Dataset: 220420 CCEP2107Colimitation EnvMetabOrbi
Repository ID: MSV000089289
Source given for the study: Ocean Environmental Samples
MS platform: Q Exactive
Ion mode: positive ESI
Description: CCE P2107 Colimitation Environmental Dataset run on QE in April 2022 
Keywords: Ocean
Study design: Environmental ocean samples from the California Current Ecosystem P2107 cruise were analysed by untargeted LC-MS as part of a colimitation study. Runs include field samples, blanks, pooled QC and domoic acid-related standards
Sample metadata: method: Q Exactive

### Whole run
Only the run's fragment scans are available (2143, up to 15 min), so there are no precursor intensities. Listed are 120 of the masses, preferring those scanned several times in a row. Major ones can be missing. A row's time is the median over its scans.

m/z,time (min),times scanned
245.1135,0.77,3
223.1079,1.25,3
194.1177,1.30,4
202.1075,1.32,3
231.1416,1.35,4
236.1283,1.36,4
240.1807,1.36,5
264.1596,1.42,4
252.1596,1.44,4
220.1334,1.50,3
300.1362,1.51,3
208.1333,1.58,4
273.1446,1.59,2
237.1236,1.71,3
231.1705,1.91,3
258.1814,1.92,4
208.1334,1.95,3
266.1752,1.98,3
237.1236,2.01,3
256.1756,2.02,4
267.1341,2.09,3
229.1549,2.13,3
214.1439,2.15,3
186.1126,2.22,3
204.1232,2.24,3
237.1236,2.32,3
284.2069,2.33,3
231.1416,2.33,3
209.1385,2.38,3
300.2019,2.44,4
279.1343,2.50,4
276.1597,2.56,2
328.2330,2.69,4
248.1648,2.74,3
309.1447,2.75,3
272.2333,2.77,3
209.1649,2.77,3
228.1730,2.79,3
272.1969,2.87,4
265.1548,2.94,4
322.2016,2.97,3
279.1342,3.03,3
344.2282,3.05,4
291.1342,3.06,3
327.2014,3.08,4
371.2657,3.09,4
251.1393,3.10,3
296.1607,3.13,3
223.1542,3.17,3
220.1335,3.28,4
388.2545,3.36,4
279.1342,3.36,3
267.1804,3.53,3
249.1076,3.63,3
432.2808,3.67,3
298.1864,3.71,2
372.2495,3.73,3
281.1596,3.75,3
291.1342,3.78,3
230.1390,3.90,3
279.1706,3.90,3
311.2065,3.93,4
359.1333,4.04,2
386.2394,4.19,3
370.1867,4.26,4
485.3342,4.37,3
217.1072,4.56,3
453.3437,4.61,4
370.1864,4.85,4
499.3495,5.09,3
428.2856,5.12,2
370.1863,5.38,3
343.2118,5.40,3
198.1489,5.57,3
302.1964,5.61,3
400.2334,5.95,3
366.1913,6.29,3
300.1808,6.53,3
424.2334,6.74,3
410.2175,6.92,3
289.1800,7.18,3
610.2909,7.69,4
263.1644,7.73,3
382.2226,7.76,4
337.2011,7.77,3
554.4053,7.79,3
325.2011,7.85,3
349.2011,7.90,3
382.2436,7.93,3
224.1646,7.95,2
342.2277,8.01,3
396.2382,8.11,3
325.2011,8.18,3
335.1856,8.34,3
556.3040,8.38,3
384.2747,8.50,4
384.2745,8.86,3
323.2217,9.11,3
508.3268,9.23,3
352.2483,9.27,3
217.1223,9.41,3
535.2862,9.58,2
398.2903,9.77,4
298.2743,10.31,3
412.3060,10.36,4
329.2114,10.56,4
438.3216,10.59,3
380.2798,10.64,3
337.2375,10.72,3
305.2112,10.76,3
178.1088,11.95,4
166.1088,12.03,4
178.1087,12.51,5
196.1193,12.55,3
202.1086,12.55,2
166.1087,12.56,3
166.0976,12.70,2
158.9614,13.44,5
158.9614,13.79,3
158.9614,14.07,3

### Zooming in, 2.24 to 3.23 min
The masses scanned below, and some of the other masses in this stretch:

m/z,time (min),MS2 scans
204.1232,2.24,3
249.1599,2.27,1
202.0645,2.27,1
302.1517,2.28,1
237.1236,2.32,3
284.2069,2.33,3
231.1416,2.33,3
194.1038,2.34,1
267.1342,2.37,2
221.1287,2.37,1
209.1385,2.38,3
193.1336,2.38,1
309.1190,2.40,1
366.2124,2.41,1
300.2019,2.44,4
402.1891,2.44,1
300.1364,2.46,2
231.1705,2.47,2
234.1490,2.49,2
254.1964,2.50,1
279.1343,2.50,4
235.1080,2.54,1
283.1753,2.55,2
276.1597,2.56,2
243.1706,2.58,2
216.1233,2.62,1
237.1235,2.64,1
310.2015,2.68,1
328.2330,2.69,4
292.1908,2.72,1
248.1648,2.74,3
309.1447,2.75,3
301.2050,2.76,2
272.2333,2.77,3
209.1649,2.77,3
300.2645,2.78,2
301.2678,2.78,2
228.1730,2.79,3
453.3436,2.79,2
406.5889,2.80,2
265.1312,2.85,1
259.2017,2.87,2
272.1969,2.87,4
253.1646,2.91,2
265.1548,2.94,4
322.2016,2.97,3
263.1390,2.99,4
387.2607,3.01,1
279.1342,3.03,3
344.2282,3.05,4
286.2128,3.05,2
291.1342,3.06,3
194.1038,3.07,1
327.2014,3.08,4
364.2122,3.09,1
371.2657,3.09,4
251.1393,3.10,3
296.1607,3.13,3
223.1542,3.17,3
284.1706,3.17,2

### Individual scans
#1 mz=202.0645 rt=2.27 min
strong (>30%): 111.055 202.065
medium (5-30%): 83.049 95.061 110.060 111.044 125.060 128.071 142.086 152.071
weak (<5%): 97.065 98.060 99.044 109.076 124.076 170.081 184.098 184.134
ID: Ion formula probably C7H12N3O2S+.
Fragment ions:
  83.049 = C5H7O+ (C2H5N3OS lost)
  95.061 = C5H7N2+ (C2H5NO2S lost)
  98.060 = C5H8NO+ (C2H4N2OS lost)
  99.044 = C5H7O2+ (C2H5N3S lost)
  109.076 = C6H9N2+ (CH3NO2S lost)
  110.060 = C6H8NO+ (CH4N2OS lost)
  111.044 = C6H7O2+ (CH5N3S lost)
  111.055 = C5H7N2O+ (C2H5NOS lost)
  124.076 = C7H10NO+ (H2N2OS lost)
  128.071 = C6H10NO2+ (CH2N2S lost)
  142.086 = C7H12NO2+ (N2S lost)
  202.065 = C7H12N3O2S+ precursor

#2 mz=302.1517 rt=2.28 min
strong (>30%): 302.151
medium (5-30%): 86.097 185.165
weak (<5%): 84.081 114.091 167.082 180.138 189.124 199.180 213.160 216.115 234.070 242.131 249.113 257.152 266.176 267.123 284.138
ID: Losses from the precursor: HCl to 266.176, C2H4O2 to 242.131. Fragments with one fitting formula: 167.082 C8H11N2O2+, 114.091 C6H12NO+, 86.097 C5H12N+, 84.081 C5H10N+. Commonly read as 86.097 (leucine or isoleucine immonium), though other structures fit.

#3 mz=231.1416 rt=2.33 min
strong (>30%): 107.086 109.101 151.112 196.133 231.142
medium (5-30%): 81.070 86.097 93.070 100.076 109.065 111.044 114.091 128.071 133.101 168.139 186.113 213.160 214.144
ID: Ion formula probably C12H23O2S+. The call may need more than this one scan.
Fragment ions:
  81.070 = C6H9+ (C6H14O2S lost)
  93.070 = C7H9+
  107.086 = C8H11+
  109.065 = C7H9O+
  109.101 = C8H13+ (C4H10O2S lost)
  111.044 = C6H7O2+
  151.112 = C10H15O+
  231.142 = C12H23O2S+ precursor

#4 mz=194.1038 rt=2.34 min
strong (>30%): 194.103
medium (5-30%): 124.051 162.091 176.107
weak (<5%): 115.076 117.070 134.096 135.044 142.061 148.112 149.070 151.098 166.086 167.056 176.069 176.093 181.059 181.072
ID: Ion C8H12N5O+, likely [M+H]+ of C8H11N5O; structure open.

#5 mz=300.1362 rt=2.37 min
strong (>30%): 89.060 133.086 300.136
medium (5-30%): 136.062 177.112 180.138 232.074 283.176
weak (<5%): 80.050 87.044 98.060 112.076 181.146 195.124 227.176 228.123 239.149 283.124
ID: Losses from the precursor: C5H8 to 232.074. Fragments with one fitting formula: 98.060 C5H8NO+, 89.060 C4H9O2+, 80.050 C5H6N+. Commonly read as 89.060 (polyethylene glycol unit), though other structures fit.

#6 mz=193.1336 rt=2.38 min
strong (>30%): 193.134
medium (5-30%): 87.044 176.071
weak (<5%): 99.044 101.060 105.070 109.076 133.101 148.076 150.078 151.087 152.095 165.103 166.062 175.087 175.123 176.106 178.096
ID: Ion formula C11H17N2O+; adduct and structure open.

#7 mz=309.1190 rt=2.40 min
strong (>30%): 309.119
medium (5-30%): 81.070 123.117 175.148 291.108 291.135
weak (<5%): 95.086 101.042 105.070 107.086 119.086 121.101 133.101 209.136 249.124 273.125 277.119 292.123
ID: Losses from the precursor: H2O to 291.108. Fragments with one fitting formula: 123.117 C9H15+, 107.086 C8H11+, 105.070 C8H9+, 95.086 C7H11+, 81.070 C6H9+.

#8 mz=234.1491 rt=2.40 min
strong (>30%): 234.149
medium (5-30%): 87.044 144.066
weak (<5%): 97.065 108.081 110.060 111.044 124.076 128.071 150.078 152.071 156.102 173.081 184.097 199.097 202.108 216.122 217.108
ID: Ion formula C14H20NO2+; adduct and structure open.
Fragment ions:
  87.044 = C4H7O2+ (C10H13N lost)
  97.065 = C6H9O+ (C8H11NO lost)
  108.081 = C7H10N+ (C7H10O2 lost)
  110.060 = C6H8NO+ (C8H12O lost)
  111.044 = C6H7O2+ (C8H13N lost)
  124.076 = C7H10NO+ (C7H10O lost)
  128.071 = C6H10NO2+ (C8H10 lost)
  152.071 = C8H10NO2+ (C6H10 lost)
  156.102 = C8H14NO2+ (C6H6 lost)
  234.149 = C14H20NO2+ precursor

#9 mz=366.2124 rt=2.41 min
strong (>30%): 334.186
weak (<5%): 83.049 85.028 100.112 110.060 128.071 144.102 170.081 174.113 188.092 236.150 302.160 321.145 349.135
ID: Ion C16H32NO8+, likely [M+H]+ of C16H31NO8; structure open.
Fragment ions:
  236.150 = C10H22NO5+ (C6H10O3 lost)
  334.186 = C15H28NO7+ (CH4O lost)

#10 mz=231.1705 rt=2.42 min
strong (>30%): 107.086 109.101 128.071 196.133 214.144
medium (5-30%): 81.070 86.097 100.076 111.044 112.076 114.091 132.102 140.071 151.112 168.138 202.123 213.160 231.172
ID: Ion formula C11H23N2O3+; adduct and structure open.
Fragment ions:
  81.070 = C6H9+ (C5H14N2O3 lost)
  86.097 = C5H12N+ (C6H11NO3 lost)
  100.076 = C5H10NO+ (C6H13NO2 lost)
  107.086 = C8H11+
  109.101 = C8H13+ (C3H10N2O3 lost)
  111.044 = C6H7O2+
  112.076 = C6H10NO+ (C5H13NO2 lost)
  114.091 = C6H12NO+ (C5H11NO2 lost)
  128.071 = C6H10NO2+ (C5H13NO lost)
  132.102 = C6H14NO2+ (C5H9NO lost)
  151.112 = C10H15O+
  168.138 = C10H18NO+ (CH5NO2 lost)
  196.133 = C11H18NO2+ (H2O + NH3 lost)
  213.160 = C11H21N2O2+ (H2O lost)
  214.144 = C11H20NO3+ (NH3 lost)
  231.172 = C11H23N2O3+ precursor

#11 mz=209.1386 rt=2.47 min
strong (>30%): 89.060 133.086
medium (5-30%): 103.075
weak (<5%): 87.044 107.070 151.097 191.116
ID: Ion C9H21O5+, likely [M+H]+ of C9H20O5; structure open. Likely class: Organooxygen compounds.
Structure candidates for C9H20O5 [M+H]+, most likely first:
  2-[2-[2-(2-hydroxyethoxy)ethoxy]ethoxy]propan-1-ol, CC(CO)OCCOCCOCCO (in silico) (0.16)
  COCCOCCOCCOCCO (0.06)
  none of these (0.78)
Fragment ions:
  89.060 = C4H9O2+ (C5H12O3 lost)
  103.075 = C5H11O2+ (C4H10O3 lost)
  151.097 = C6H15O4+ (C3H6O lost)

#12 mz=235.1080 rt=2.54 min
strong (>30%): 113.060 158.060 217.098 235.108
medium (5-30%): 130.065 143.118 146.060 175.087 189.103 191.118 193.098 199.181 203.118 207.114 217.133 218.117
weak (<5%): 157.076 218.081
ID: Ion C12H15N2O3+, likely [M+H]+ of C12H14N2O3; structure open.
Fragment ions:
  113.060 = C6H9O2+ (C6H6N2O lost)
  130.065 = C9H8N+ (C3H7NO3 lost)
  146.060 = C9H8NO+ (C3H7NO2 lost)
  157.076 = C10H9N2+ (C2H6O3 lost)
  158.060 = C10H8NO+ (C2H7NO2 lost)
  175.087 = C10H11N2O+ (C2H4O2 lost)
  189.103 = C11H13N2O+ (CH2O2 lost)
  191.118 = C11H15N2O+ (CO2 lost)
  193.098 = C10H13N2O2+ (C2H2O lost)
  217.098 = C12H13N2O2+ (H2O lost)
  218.081 = C12H12NO3+ (NH3 lost)
  235.108 = C12H15N2O3+ precursor

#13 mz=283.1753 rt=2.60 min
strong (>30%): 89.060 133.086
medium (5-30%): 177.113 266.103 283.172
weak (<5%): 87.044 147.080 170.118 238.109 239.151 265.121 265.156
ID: C12H26O7, seen as [M+H]+. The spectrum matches Hexaethylene glycol, C(COCCOCCO)OCCOCCOCCO (MSI level 2).
Fragment ions:
  87.044 = C4H7O2+
  89.060 = C4H9O2+ from *CCOCCO
  177.113 = C8H17O4+ from *CCOCCOCCOCCO
  283.172 = C12H27O7+ precursor

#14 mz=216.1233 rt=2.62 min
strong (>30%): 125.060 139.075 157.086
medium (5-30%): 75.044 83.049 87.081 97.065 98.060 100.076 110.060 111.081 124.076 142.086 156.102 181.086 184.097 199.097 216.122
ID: Ion formula C10H18NO4+; adduct and structure open.
Fragment ions:
  75.044 = C3H7O2+ (C7H11NO2 lost)
  83.049 = C5H7O+ (C5H11NO3 lost)
  87.081 = C5H11O+ (C5H7NO3 lost)
  97.065 = C6H9O+ (C4H9NO3 lost)
  98.060 = C5H8NO+ (C5H10O3 lost)
  100.076 = C5H10NO+ (C5H8O3 lost)
  110.060 = C6H8NO+ (C4H10O3 lost)
  111.081 = C7H11O+ (C3H7NO3 lost)
  124.076 = C7H10NO+ (C3H8O3 lost)
  125.060 = C7H9O2+ (C3H9NO2 lost)
  139.075 = C8H11O2+ (C2H7NO2 lost)
  142.086 = C7H12NO2+ (C3H6O2 lost)
  156.102 = C8H14NO2+ (C2H4O2 lost)
  157.086 = C8H13O3+ (C2H5NO lost)
  181.086 = C10H13O3+ (H2O + NH3 lost)
  184.097 = C9H14NO3+ (CH4O lost)
  199.097 = C10H15O4+ (NH3 lost)
  216.122 = C10H18NO4+ precursor

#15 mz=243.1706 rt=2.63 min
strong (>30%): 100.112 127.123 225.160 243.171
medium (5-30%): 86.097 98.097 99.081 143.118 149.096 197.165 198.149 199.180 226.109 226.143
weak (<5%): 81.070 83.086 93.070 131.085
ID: Ion C12H23N2O3+, likely [M+H]+ of C12H22N2O3; structure open.
Fragment ions:
  81.070 = C6H9+ (C6H14N2O3 lost)
  83.086 = C6H11+ (C6H12N2O3 lost)
  86.097 = C5H12N+ (C7H11NO3 lost)
  93.070 = C7H9+ (C5H14N2O3 lost)
  98.097 = C6H12N+ (C6H11NO3 lost)
  99.081 = C6H11O+ (C6H12N2O2 lost)
  100.112 = C6H14N+ (C6H9NO3 lost)
  127.123 = C7H15N2+ (C5H8O3 lost)
  131.085 = C10H11+
  143.118 = C7H15N2O+ (C5H8O2 lost)
  149.096 = C10H13O+
  197.165 = C11H21N2O+ (CH2O2 lost)
  198.149 = C11H20NO2+ (CH3NO lost)
  199.180 = C11H23N2O+ (CO2 lost)
  225.160 = C12H21N2O2+ (H2O lost)
  226.143 = C12H20NO3+ (NH3 lost)
  243.171 = C12H23N2O3+ precursor

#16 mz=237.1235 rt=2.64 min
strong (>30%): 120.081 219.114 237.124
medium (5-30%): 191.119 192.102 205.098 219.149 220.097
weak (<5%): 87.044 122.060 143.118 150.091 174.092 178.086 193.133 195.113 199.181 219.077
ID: Ion C12H17N2O3+, likely [M+H]+ of C12H16N2O3; structure open.
Fragment ions:
  87.044 = C4H7O2+ (C8H10N2O lost)
  120.081 = C8H10N+ (C4H7NO3 lost)
  122.060 = C7H8NO+ (C5H9NO2 lost)
  150.091 = C9H12NO+ (C3H5NO2 lost)
  174.092 = C11H12NO+ (CH5NO2 lost)
  178.086 = C10H12NO2+ (C2H5NO lost)
  191.119 = C11H15N2O+ (CH2O2 lost)
  192.102 = C11H14NO2+ (CH3NO lost)
  193.133 = C11H17N2O+ (CO2 lost)
  195.113 = C10H15N2O2+ (C2H2O lost)
  205.098 = C11H13N2O2+ (CH4O lost)
  219.114 = C12H15N2O2+ (H2O lost)
  220.097 = C12H14NO3+ (NH3 lost)
  237.124 = C12H17N2O3+ precursor

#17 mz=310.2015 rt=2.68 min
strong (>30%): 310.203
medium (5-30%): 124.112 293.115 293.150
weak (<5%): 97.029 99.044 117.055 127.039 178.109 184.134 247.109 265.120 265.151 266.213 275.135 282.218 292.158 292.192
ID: Ion formula probably C17H28NO4+.

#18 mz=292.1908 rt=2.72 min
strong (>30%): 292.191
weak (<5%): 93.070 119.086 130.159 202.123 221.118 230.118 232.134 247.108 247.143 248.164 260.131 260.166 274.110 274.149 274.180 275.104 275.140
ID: Ion C17H26NO3+, likely [M+H]+ of C17H25NO3; structure open.
Fragment ions:
  93.070 = C7H9+ (C10H17NO3 lost)
  119.086 = C9H11+ (C8H15NO3 lost)
  130.159 = C8H20N+ (C9H6O3 lost)
  202.123 = C13H16NO+ (C4H10O2 lost)
  221.118 = C13H17O3+ (C4H9N lost)
  230.118 = C14H16NO2+
  232.134 = C14H18NO2+ (C3H8O lost)
  248.164 = C15H22NO2+ (C2H4O lost)
  274.180 = C17H24NO2+ (H2O lost)
  292.191 = C17H26NO3+ precursor

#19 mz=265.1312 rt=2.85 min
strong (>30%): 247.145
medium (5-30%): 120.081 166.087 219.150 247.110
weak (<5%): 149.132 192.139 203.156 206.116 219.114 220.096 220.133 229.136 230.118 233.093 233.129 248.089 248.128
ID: Ion formula probably C12H22KN2O2+. This ion alone may not settle the call.

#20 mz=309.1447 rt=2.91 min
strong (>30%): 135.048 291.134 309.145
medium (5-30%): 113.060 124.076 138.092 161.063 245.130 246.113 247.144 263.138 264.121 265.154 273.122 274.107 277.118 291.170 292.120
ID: Ion formula C15H21N2O5+; adduct and structure open. This scan alone may not settle the call.
Fragment ions:
  113.060 = C6H9O2+ (C9H12N2O3 lost)
  124.076 = C7H10NO+ (C8H11NO4 lost)
  138.092 = C8H12NO+ (C7H9NO4 lost)
  246.113 = C14H16NO3+ (CH5NO2 lost)
  247.144 = C14H19N2O2+ (CH2O3 lost)
  263.138 = C14H19N2O3+ (CH2O2 lost)
  265.154 = C14H21N2O3+ (CO2 lost)
  274.107 = C15H16NO4+ (H2O + NH3 lost)
  277.118 = C14H17N2O4+ (CH4O lost)
  291.134 = C15H19N2O4+ (H2O lost)
  309.145 = C15H21N2O5+ precursor

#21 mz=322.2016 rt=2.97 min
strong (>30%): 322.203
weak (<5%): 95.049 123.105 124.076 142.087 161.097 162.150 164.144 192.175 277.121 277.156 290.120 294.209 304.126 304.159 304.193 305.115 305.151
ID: Ion formula probably C18H28NO4+. This scan alone may not settle the call.

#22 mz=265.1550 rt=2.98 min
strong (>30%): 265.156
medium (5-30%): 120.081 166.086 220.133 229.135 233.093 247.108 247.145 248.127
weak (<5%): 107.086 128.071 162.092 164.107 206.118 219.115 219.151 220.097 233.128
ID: Ion formula probably C14H21N2O3+.
Fragment ions:
  107.086 = C8H11+ (C6H10N2O3 lost)
  120.081 = C8H10N+ (C6H11NO3 lost)
  128.071 = C6H10NO2+ (C8H11NO lost)
  162.092 = C10H12NO+ (C4H9NO2 lost)
  164.107 = C10H14NO+ (C4H7NO2 lost)
  166.086 = C9H12NO2+ (C5H9NO lost)
  206.118 = C12H16NO2+ (C2H5NO lost)
  220.097 = C12H14NO3+ (C2H7N lost)
  220.133 = C13H18NO2+ (CH3NO lost)
  233.128 = C13H17N2O2+ (CH4O lost)
  247.145 = C14H19N2O2+ (H2O lost)
  265.156 = C14H21N2O3+ precursor

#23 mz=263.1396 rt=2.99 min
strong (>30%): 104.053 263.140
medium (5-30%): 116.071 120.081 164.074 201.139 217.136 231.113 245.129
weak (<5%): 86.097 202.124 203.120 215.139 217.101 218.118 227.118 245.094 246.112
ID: Ion formula C14H19N2O3+; adduct and structure open.
Fragment ions:
  86.097 = C5H12N+ (C9H7NO3 lost)
  116.071 = C5H10NO2+ (C9H9NO lost)
  120.081 = C8H10N+ (C6H9NO3 lost)
  201.139 = C13H17N2+ (CH2O3 lost)
  218.118 = C13H16NO2+ (CH3NO lost)
  227.118 = C14H15N2O+ (2 H2O lost)
  231.113 = C13H15N2O2+ (CH4O lost)
  245.129 = C14H17N2O2+ (H2O lost)
  246.112 = C14H16NO3+ (NH3 lost)
  263.140 = C14H19N2O3+ precursor

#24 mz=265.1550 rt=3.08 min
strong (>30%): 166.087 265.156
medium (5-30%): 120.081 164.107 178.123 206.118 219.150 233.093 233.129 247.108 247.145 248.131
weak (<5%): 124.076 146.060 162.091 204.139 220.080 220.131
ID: Ion C14H21N2O3+, likely [M+H]+ of C14H20N2O3; structure open.
Fragment ions:
  120.081 = C8H10N+ (C6H11NO3 lost)
  124.076 = C7H10NO+ (C7H11NO2 lost)
  146.060 = C9H8NO+ (C5H13NO2 lost)
  162.091 = C10H12NO+ (C4H9NO2 lost)
  164.107 = C10H14NO+ (C4H7NO2 lost)
  166.087 = C9H12NO2+ (C5H9NO lost)
  178.123 = C11H16NO+ (C3H5NO2 lost)
  204.139 = C13H18NO+ (CH3NO2 lost)
  206.118 = C12H16NO2+ (C2H5NO lost)
  233.129 = C13H17N2O2+ (CH4O lost)
  247.145 = C14H19N2O2+ (H2O lost)
  265.156 = C14H21N2O3+ precursor

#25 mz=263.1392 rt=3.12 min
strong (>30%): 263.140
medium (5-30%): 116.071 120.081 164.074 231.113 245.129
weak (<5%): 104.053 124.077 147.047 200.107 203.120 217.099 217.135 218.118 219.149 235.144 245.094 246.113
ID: Ion C14H19N2O3+, likely [M+H]+ of C14H18N2O3; structure open.
Fragment ions:
  116.071 = C5H10NO2+ (C9H9NO lost)
  120.081 = C8H10N+ (C6H9NO3 lost)
  124.077 = C7H10NO+ (C7H9NO2 lost)
  200.107 = C13H14NO+ (CH5NO2 lost)
  217.135 = C13H17N2O+ (CH2O2 lost)
  218.118 = C13H16NO2+ (CH3NO lost)
  219.149 = C13H19N2O+ (CO2 lost)
  231.113 = C13H15N2O2+ (CH4O lost)
  235.144 = C13H19N2O2+ (CO lost)
  245.129 = C14H17N2O2+ (H2O lost)
  246.113 = C14H16NO3+ (NH3 lost)
  263.140 = C14H19N2O3+ precursor

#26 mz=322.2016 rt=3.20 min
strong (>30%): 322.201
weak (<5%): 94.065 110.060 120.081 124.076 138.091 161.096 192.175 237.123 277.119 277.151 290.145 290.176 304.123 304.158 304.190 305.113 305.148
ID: Ion formula probably C18H28NO4+.
Fragment ions:
  94.065 = C6H8N+
  110.060 = C6H8NO+
  120.081 = C8H10N+
  124.076 = C7H10NO+ (C11H18O3 lost)
  138.091 = C8H12NO+ (C10H16O3 lost)
  161.096 = C11H13O+ (C7H15NO3 lost)
  192.175 = C13H22N+ (C5H6O4 lost)
  290.176 = C17H24NO3+ (CH4O lost)
  304.190 = C18H26NO3+ (H2O lost)
  322.201 = C18H28NO4+ precursor

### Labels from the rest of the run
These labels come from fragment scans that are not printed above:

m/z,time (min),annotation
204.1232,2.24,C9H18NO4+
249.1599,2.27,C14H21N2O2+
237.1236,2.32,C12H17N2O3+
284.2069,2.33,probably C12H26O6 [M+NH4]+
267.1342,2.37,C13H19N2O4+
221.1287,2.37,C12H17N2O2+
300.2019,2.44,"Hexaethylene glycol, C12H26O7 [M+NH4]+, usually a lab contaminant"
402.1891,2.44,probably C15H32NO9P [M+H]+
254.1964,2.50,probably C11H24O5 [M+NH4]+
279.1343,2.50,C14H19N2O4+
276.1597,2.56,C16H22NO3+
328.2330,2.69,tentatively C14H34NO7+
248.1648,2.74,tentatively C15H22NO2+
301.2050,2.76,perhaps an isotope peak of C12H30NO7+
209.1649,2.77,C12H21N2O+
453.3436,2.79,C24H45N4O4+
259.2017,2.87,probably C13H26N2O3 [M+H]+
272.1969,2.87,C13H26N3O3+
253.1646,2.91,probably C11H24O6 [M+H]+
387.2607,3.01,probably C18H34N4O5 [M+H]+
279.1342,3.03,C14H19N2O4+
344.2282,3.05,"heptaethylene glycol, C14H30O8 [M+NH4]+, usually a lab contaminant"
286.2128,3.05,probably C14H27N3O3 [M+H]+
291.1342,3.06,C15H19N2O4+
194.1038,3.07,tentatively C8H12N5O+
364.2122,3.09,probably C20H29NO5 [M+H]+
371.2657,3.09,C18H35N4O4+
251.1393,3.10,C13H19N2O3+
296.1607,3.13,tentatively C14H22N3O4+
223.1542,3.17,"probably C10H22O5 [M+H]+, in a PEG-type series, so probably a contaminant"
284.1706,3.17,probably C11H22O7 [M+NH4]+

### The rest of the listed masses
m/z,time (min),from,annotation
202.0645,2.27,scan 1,tentatively C7H12N3O2S+
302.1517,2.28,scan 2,unlabelled
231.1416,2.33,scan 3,tentatively C12H23O2S+
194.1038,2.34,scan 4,probably C8H11N5O [M+H]+
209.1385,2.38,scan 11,probably C9H20O5 [M+H]+
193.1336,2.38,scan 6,probably C11H17N2O+
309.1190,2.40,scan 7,unlabelled
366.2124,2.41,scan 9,probably C16H31NO8 [M+H]+
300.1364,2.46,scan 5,unlabelled
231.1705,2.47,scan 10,C11H23N2O3+
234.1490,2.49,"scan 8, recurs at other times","C14H20NO2+ (perhaps background, or a peak's tail)"
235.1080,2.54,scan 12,probably C12H14N2O3 [M+H]+
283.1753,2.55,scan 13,"putatively Hexaethylene glycol, C12H26O7 [M+H]+, usually a lab contaminant"
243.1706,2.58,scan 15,probably C12H22N2O3 [M+H]+
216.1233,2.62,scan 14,C10H18NO4+
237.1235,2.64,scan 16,probably C12H16N2O3 [M+H]+
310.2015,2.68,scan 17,tentatively C17H28NO4+
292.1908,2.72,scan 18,probably C17H25NO3 [M+H]+
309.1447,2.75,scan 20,probably C15H21N2O5+
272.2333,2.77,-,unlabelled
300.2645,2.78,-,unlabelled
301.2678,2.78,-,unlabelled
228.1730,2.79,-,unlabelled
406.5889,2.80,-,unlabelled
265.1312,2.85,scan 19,tentatively C12H22KN2O2+
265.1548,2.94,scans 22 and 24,probably C14H20N2O3 [M+H]+
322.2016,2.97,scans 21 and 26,tentatively C18H28NO4+
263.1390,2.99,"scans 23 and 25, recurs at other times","probably C14H18N2O3 [M+H]+ (perhaps background, or a peak's tail)"
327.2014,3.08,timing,"probably [M+H]+ of the molecule that gives 344.2282 (heptaethylene glycol), usually a lab contaminant"

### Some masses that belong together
- At 3.05 min, 2 masses probably come from one molecule, heptaethylene glycol (C14H30O8), usually a lab contaminant: 344.2282 [M+NH4]+ and 327.2014 [M+H]+.